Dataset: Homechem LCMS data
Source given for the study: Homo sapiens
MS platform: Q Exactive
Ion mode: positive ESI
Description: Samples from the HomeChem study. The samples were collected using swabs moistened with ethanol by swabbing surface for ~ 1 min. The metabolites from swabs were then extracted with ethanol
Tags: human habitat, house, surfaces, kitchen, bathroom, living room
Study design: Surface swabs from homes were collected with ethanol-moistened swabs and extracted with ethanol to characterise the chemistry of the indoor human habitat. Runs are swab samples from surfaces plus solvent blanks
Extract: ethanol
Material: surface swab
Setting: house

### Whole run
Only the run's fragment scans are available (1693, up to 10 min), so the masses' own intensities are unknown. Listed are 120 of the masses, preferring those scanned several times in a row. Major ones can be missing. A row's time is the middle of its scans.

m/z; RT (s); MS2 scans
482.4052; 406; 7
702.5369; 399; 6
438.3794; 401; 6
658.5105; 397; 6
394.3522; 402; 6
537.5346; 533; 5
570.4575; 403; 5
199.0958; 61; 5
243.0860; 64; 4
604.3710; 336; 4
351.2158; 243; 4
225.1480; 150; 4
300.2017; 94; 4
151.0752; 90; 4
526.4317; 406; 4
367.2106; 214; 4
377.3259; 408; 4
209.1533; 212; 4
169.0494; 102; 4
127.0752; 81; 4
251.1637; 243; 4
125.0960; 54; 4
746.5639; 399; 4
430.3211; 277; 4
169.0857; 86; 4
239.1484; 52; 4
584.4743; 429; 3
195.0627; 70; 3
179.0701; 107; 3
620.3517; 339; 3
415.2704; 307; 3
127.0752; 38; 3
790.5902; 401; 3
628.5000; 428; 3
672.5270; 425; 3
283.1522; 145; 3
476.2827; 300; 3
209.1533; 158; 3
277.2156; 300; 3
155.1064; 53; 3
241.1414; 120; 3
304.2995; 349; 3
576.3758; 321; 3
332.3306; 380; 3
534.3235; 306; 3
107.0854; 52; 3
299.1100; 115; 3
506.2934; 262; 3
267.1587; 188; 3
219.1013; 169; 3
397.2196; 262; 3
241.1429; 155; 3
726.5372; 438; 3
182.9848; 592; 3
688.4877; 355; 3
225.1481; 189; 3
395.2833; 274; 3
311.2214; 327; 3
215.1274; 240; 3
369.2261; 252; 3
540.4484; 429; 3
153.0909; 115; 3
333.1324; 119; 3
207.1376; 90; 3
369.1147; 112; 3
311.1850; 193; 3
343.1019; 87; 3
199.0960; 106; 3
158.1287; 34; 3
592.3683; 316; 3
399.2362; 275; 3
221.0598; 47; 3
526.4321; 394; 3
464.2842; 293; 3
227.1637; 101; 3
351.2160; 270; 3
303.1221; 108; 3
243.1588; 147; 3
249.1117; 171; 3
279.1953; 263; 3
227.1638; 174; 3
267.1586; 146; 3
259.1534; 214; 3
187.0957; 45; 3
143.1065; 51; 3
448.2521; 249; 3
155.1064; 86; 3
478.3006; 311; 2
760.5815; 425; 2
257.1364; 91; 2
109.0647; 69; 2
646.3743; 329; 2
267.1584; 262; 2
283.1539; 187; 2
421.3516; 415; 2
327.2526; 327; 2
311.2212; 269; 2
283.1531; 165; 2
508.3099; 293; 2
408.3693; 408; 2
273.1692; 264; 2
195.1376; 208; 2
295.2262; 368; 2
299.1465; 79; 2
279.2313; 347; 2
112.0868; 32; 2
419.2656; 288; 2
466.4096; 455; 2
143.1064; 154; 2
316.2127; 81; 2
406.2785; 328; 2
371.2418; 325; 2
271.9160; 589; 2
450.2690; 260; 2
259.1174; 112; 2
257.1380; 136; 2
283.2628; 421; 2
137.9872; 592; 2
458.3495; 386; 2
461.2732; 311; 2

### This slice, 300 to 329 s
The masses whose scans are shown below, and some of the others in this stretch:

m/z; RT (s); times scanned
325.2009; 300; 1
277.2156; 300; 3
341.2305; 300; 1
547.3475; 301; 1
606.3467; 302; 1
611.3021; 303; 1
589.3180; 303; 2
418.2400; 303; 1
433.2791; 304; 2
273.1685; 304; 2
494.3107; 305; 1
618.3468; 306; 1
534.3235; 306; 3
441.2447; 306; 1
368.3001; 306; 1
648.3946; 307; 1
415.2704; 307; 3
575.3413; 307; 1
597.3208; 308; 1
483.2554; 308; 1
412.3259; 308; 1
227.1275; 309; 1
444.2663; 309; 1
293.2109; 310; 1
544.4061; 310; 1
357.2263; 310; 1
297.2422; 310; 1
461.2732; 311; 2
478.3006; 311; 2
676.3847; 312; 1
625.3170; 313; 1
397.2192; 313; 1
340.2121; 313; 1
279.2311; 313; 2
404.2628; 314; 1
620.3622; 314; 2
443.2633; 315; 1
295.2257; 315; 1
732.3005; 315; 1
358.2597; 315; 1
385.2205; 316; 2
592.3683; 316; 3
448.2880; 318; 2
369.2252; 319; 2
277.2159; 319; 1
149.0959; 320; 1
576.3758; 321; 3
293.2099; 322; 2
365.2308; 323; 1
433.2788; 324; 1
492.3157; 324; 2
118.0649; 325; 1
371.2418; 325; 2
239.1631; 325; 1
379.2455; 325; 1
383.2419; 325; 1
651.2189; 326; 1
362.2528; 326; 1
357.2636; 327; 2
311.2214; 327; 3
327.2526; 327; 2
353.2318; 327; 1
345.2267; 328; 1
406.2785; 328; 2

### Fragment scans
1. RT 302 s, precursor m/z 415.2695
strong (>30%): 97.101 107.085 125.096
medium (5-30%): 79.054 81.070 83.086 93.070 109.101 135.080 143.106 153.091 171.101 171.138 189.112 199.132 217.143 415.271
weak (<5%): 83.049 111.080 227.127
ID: Ion formula probably C22H39O7+. Another ion of the same compound would help confirm this. Estimated probability 0.72.

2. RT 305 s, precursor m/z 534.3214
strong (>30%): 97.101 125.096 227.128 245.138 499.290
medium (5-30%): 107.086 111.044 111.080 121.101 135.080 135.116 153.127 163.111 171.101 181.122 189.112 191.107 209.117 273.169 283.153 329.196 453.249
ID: Small ions: 163.111 C11H15O+, 135.116 C10H15+, 111.044 C6H7O2+, 107.086 C8H11+, 97.101 C7H13+. Candidate ion formulas, none certain: C33H44NO5+ 0.27. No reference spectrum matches.

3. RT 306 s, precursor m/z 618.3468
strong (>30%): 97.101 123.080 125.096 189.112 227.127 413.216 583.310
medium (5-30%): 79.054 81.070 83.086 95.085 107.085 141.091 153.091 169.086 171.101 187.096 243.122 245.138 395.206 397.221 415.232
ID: Precursor loses H2O + NH3 to 583.310. Ion formula probably C30H52NO12+. Another ion of the same compound would help confirm this. Estimated probability 0.64.

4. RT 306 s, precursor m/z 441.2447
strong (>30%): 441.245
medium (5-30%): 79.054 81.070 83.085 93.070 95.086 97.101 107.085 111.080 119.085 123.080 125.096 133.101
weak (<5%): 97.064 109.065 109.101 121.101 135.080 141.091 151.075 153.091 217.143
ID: Ion formula probably C21H38NaO8+.

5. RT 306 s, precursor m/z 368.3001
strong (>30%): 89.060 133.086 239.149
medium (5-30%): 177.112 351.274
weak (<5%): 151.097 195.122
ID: Precursor loses NH3 to 351.274. Assigned ions: 351.274 C18H39O6+, 239.149 C10H23O6+, 133.086 C6H13O3+, 89.060 C4H9O2+. Likely 3,6,9,12,15-Pentaoxatricosan-1-ol, CCCCCCCCOCCOCCOCCOCCOCCO (C18H38O6, [M+NH4]+). Estimated probability 0.71.
Structure candidates for C18H38O6 [M+NH4]+, most likely first: 3,6,9,12,15-Pentaoxatricosan-1-ol, CCCCCCCCOCCOCCOCCOCCOCCO 71%; other 29%

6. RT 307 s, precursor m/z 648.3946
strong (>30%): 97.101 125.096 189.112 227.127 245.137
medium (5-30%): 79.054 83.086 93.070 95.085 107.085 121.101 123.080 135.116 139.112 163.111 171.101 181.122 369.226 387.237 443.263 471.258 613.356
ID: Precursor loses H2O + NH3 to 613.356. Peaks explained: 369.226 C20H33O6+, 245.137 C12H21O5+, 227.127 C12H19O4+, 189.112 C9H17O4+, 121.101 C9H13+, 97.101 C7H13+. Likely formula C32H54O12 ([M+NH4]+, ion C32H58NO12+). Estimated probability 0.87.

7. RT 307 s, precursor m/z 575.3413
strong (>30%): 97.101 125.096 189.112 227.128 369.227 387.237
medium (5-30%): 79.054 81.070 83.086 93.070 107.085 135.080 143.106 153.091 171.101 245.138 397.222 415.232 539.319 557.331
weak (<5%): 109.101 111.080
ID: Precursor loses H2O to 557.331, 2 H2O to 539.319. Assigned ions: 387.237 C20H35O7+, 227.128 C12H19O4+, 189.112 C9H17O4+, 97.101 C7H13+. Ion formula probably C29H51O11+.

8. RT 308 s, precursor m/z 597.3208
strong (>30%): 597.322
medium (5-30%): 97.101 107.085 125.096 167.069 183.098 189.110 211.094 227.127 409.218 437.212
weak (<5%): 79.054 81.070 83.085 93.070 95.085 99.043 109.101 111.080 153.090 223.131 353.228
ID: Assigned product ions: 409.218 C20H34NaO7+, 227.127 C12H19O4+, 211.094 C9H16NaO4+, 167.069 C9H11O3+. Ion formula probably C29H50NaO11+.

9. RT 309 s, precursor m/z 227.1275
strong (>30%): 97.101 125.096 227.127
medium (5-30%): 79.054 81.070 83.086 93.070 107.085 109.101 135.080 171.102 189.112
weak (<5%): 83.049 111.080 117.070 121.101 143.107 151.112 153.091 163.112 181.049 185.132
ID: Assigned product ions: 189.112 C9H17O4+, 107.085 C8H11+, 97.101 C7H13+, 83.086 C6H11+. Ion formula C12H19O4+; adduct and structure open. Estimated probability 1.00.

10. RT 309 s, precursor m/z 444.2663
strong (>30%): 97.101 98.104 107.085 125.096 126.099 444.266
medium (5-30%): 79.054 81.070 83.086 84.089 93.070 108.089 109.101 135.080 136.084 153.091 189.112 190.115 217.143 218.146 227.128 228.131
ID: Ion formula probably C23H39O8+. The selected precursor is its M+1 isotope peak. Estimated probability 0.78.

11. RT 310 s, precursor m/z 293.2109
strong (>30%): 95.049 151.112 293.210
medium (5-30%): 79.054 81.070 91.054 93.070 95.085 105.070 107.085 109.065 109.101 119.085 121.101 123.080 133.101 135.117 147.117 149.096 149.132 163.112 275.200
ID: Assigned product ions: 275.200 C18H27O2+, 151.112 C10H15O+, 95.085 C7H11+, 95.049 C6H7O+, 93.070 C7H9+, 81.070 C6H9+. Ion formula C18H29O3+; adduct and structure open. Estimated probability 1.00.

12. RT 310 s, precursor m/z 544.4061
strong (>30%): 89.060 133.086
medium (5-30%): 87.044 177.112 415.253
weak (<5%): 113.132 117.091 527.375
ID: Peaks explained: 133.086 C6H13O3+, 89.060 C4H9O2+. Tentatively CCCCCCCCOCCOCCOCCOCCOCCOCCOCCOCCOCCO (C26H54O10, [M+NH4]+). Estimated probability 0.66. Likely class: Organooxygen compounds.
Structure candidates for C26H54O10 [M+NH4]+, most likely first: CCCCCCCCOCCOCCOCCOCCOCCOCCOCCOCCOCCO 66%; CCCCC(CC)COCCOCCOCCOCCOCCOCCOCCOCCOCCO 4%; other 30%

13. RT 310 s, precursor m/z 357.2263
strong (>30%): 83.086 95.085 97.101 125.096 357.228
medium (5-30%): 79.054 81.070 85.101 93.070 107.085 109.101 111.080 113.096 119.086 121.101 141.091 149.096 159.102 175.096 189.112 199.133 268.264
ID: Fragments: 97.101 C7H13+, 95.085 C7H11+, 83.086 C6H11+. Likely formula C19H32O6 ([M+H]+, ion C19H33O6+). Estimated probability 0.79.

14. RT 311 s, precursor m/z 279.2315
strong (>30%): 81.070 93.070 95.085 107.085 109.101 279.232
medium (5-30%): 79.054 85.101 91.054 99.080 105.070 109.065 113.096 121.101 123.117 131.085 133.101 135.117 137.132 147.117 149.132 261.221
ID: Fragment formulas: 109.101 C8H13+, 95.085 C7H11+, 93.070 C7H9+, 81.070 C6H9+. Ion formula C18H31O2+; adduct and structure open. Estimated probability 1.00. Likely class: Fatty Acyls.

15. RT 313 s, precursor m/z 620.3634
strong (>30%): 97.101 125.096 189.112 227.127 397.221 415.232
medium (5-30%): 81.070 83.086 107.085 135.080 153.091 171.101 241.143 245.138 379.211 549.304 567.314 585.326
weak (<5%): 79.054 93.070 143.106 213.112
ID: Fragments: 567.314 C30H47O10+, 415.232 C21H35O8+, 397.221 C21H33O7+, 227.127 C12H19O4+, 189.112 C9H17O4+, 97.101 C7H13+. Ion formula probably C30H54NO12+.

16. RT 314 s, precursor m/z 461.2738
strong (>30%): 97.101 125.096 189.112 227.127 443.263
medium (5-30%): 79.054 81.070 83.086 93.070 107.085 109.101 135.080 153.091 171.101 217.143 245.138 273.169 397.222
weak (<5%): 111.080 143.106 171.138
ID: Likely formula C23H40O9 ([M+H]+, ion C23H41O9+). Estimated probability 1.00. Likely class: Glycerolipids.

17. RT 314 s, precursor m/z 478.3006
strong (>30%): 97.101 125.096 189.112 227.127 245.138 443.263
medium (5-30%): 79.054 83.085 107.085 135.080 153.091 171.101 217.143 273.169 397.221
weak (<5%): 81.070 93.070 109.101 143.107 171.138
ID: Comes out with scan 16, and together they fit one molecule, C23H40O9, as [M+H]+ there and [M+NH4]+ here. That would make the ion C23H44NO9+.
Structure candidates for C23H40O9 [M+NH4]+, most likely first: CCOC(=O)CCCCCCCC(=O)OCC(O)COC(=O)CCCCCCCC(=O)O (in silico) 8%; CCOC(=O)CCCCCCCC(=O)OCC(CO)OC(=O)CCCCCCCC(=O)O (in silico) 6%; CCOC(=O)CCCCCCCC(=O)OC(CO)COC(=O)CCCCCCCC(=O)O (in silico) 3%; other 83%

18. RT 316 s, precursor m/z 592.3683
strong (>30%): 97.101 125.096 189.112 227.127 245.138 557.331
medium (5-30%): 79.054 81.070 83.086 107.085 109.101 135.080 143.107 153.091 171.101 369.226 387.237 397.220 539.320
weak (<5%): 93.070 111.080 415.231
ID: Fragments: 557.331 C29H49O10+, 369.226 C20H33O6+, 245.138 C12H21O5+, 227.127 C12H19O4+, 189.112 C9H17O4+, 97.101 C7H13+. Likely formula C29H50O11 ([M+NH4]+, ion C29H54NO11+). Estimated probability 0.98.

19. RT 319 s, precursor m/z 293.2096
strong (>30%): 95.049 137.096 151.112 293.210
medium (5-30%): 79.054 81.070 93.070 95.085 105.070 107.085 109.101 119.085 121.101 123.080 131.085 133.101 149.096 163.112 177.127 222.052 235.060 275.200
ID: Assigned product ions: 151.112 C10H15O+, 137.096 C9H13O+. Ion formula C18H29O3+; adduct and structure open. Estimated probability 1.00.

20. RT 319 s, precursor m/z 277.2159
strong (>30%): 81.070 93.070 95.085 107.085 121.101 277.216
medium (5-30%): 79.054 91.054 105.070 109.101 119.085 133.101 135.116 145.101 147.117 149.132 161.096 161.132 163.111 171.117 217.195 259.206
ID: Fragment formulas: 135.116 C10H15+, 121.101 C9H13+, 107.085 C8H11+, 95.085 C7H11+, 93.070 C7H9+, 81.070 C6H9+. Ion formula C18H29O2+; adduct and structure open. Estimated probability 1.00.

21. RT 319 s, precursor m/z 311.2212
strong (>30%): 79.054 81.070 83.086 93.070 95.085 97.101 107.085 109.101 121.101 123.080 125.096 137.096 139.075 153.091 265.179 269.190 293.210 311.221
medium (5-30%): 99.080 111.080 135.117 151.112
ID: Assigned ions: 293.210 C18H29O3+, 109.101 C8H13+, 107.085 C8H11+, 95.085 C7H11+, 83.086 C6H11+, 81.070 C6H9+. Ion formula C18H31O4+; adduct and structure open. Estimated probability 0.99.

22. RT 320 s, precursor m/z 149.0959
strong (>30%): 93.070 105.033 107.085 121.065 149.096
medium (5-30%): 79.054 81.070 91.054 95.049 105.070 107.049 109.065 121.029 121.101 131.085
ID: Fragments: 121.065 C8H9O+, 105.033 C7H5O+. Ion formula C10H13O+; adduct and structure open. Estimated probability 1.00.

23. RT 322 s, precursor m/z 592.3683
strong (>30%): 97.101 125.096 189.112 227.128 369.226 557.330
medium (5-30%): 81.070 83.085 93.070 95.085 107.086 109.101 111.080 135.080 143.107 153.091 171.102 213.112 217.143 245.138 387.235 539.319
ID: Assigned ions: 227.128 C12H19O4+, 189.112 C9H17O4+, 97.101 C7H13+. Likely formula C29H50O11 ([M+NH4]+, ion C29H54NO11+). Estimated probability 0.96.

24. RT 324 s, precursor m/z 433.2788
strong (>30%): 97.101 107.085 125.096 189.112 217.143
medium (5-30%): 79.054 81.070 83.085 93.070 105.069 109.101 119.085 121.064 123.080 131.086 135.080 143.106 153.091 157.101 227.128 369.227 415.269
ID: Fragment formulas: 217.143 C11H21O4+, 189.112 C9H17O4+, 107.085 C8H11+, 97.101 C7H13+. Likely formula C22H40O8 ([M+H]+, ion C22H41O8+). Estimated probability 0.83.

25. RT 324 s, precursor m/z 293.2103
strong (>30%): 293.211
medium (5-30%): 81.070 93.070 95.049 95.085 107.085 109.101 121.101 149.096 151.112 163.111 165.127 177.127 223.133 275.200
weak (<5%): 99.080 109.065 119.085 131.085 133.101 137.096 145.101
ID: Peaks explained: 275.200 C18H27O2+, 151.112 C10H15O+, 95.085 C7H11+, 95.049 C6H7O+. Ion formula C18H29O3+; adduct and structure open. Estimated probability 1.00. Likely class: Fatty Acyls.

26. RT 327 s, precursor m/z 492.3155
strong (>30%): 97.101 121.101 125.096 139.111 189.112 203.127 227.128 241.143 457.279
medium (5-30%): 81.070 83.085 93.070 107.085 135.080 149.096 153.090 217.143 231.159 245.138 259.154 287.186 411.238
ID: Peaks explained: 457.279 C24H41O8+, 241.143 C13H21O4+, 227.128 C12H19O4+, 203.127 C10H19O4+, 139.111 C9H15O+, 121.101 C9H13+. Likely formula C24H42O9 ([M+NH4]+, ion C24H46NO9+). Estimated probability 1.00.

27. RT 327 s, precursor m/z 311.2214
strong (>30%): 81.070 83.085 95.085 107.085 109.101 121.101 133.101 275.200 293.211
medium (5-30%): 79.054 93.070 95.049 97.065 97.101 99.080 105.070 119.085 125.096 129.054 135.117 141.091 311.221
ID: Fragments: 293.211 C18H29O3+, 95.085 C7H11+, 81.070 C6H9+. Ion formula C18H31O4+; adduct and structure open. Estimated probability 1.00. Likely class: Fatty Acyls.

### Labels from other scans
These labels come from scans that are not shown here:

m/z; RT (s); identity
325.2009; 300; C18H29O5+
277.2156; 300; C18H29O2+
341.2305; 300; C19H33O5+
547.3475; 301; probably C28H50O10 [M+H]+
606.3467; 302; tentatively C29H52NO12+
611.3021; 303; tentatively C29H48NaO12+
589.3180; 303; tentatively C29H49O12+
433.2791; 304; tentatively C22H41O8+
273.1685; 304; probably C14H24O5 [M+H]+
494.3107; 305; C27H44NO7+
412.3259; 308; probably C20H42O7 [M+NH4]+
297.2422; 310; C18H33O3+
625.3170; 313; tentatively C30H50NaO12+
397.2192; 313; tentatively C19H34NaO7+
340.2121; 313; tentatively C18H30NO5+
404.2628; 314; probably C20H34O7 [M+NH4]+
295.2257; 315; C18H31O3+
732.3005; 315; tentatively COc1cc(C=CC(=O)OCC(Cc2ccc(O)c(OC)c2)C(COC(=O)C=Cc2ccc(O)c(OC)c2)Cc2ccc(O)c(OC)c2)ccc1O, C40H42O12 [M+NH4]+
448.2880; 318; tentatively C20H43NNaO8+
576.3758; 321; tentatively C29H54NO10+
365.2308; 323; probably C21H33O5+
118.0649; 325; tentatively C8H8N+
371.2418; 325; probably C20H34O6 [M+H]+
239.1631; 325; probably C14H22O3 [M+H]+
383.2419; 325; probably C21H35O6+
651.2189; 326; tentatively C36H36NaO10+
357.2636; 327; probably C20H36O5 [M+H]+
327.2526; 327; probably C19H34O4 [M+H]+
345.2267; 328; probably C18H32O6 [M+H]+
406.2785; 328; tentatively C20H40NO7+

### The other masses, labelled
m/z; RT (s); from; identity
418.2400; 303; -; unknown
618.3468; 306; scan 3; tentatively C30H52NO12+
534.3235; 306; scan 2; unknown
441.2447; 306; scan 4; tentatively C21H38NaO8+
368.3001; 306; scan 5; likely 3,6,9,12,15-Pentaoxatricosan-1-ol, C18H38O6 [M+NH4]+, usually a lab contaminant
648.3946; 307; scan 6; probably C32H54O12 [M+NH4]+
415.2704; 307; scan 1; tentatively C22H39O7+
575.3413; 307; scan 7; tentatively C29H51O11+
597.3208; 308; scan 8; tentatively C29H50NaO11+
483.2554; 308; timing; probably [M+Na]+ of the molecule that gives 461.2732 (C23H40O9)
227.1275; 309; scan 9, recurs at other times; C12H19O4+ (perhaps background, or a peak's tail)
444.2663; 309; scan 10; perhaps an isotope peak of C23H39O8+
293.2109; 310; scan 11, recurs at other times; C18H29O3+ (perhaps background, or a peak's tail)
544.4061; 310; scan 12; tentatively CCCCCCCCOCCOCCOCCOCCOCCOCCOCCOCCOCCO, C26H54O10 [M+NH4]+, usually a lab contaminant
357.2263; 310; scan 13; probably C19H32O6 [M+H]+
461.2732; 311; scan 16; probably C23H40O9 [M+H]+
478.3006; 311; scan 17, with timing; probably [M+NH4]+ of the molecule that gives 461.2732 (C23H40O9)
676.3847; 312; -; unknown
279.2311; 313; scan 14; C18H31O2+
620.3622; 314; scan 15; tentatively C30H54NO12+
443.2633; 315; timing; probably [M+H-H2O]+ of the molecule that gives 461.2732 (C23H40O9)
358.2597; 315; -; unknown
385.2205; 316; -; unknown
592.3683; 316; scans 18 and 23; probably C29H50O11 [M+NH4]+
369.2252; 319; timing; probably [M+H-H2O]+ of the molecule that gives 404.2628 (C20H34O7)
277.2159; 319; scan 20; C18H29O2+
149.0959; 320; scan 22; C10H13O+
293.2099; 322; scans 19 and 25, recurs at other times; C18H29O3+ (perhaps background, or a peak's tail)
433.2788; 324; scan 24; probably C22H40O8 [M+H]+
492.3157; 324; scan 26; probably C24H42O9 [M+NH4]+
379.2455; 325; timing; probably [M+Na]+ of the molecule that gives 357.2636 (C20H36O5)
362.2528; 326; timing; probably [M+NH4]+ of the molecule that gives 345.2267 (C18H32O6)
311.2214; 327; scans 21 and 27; C18H31O4+
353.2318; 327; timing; probably [M+H-H2O]+ of the molecule that gives 371.2418 (C20H34O6)

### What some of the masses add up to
- At 311 s, 4 masses probably come from one molecule, C23H40O9: 461.2732 [M+H]+, 483.2554 [M+Na]+, 478.3006 [M+NH4]+ and 443.2633 [M+H-H2O]+.
- At 314 s, 2 masses probably come from one molecule, C20H34O7: 404.2628 [M+NH4]+ and 369.2252 [M+H-H2O]+.
- At 325 s, 2 masses probably come from one molecule, C20H34O6: 371.2418 [M+H]+ and 353.2318 [M+H-H2O]+.
- At 327 s, 2 masses probably come from one molecule, C20H36O5: 357.2636 [M+H]+ and 379.2455 [M+Na]+.
- At 328 s, 2 masses probably come from one molecule, C18H32O6: 345.2267 [M+H]+ and 362.2528 [M+NH4]+.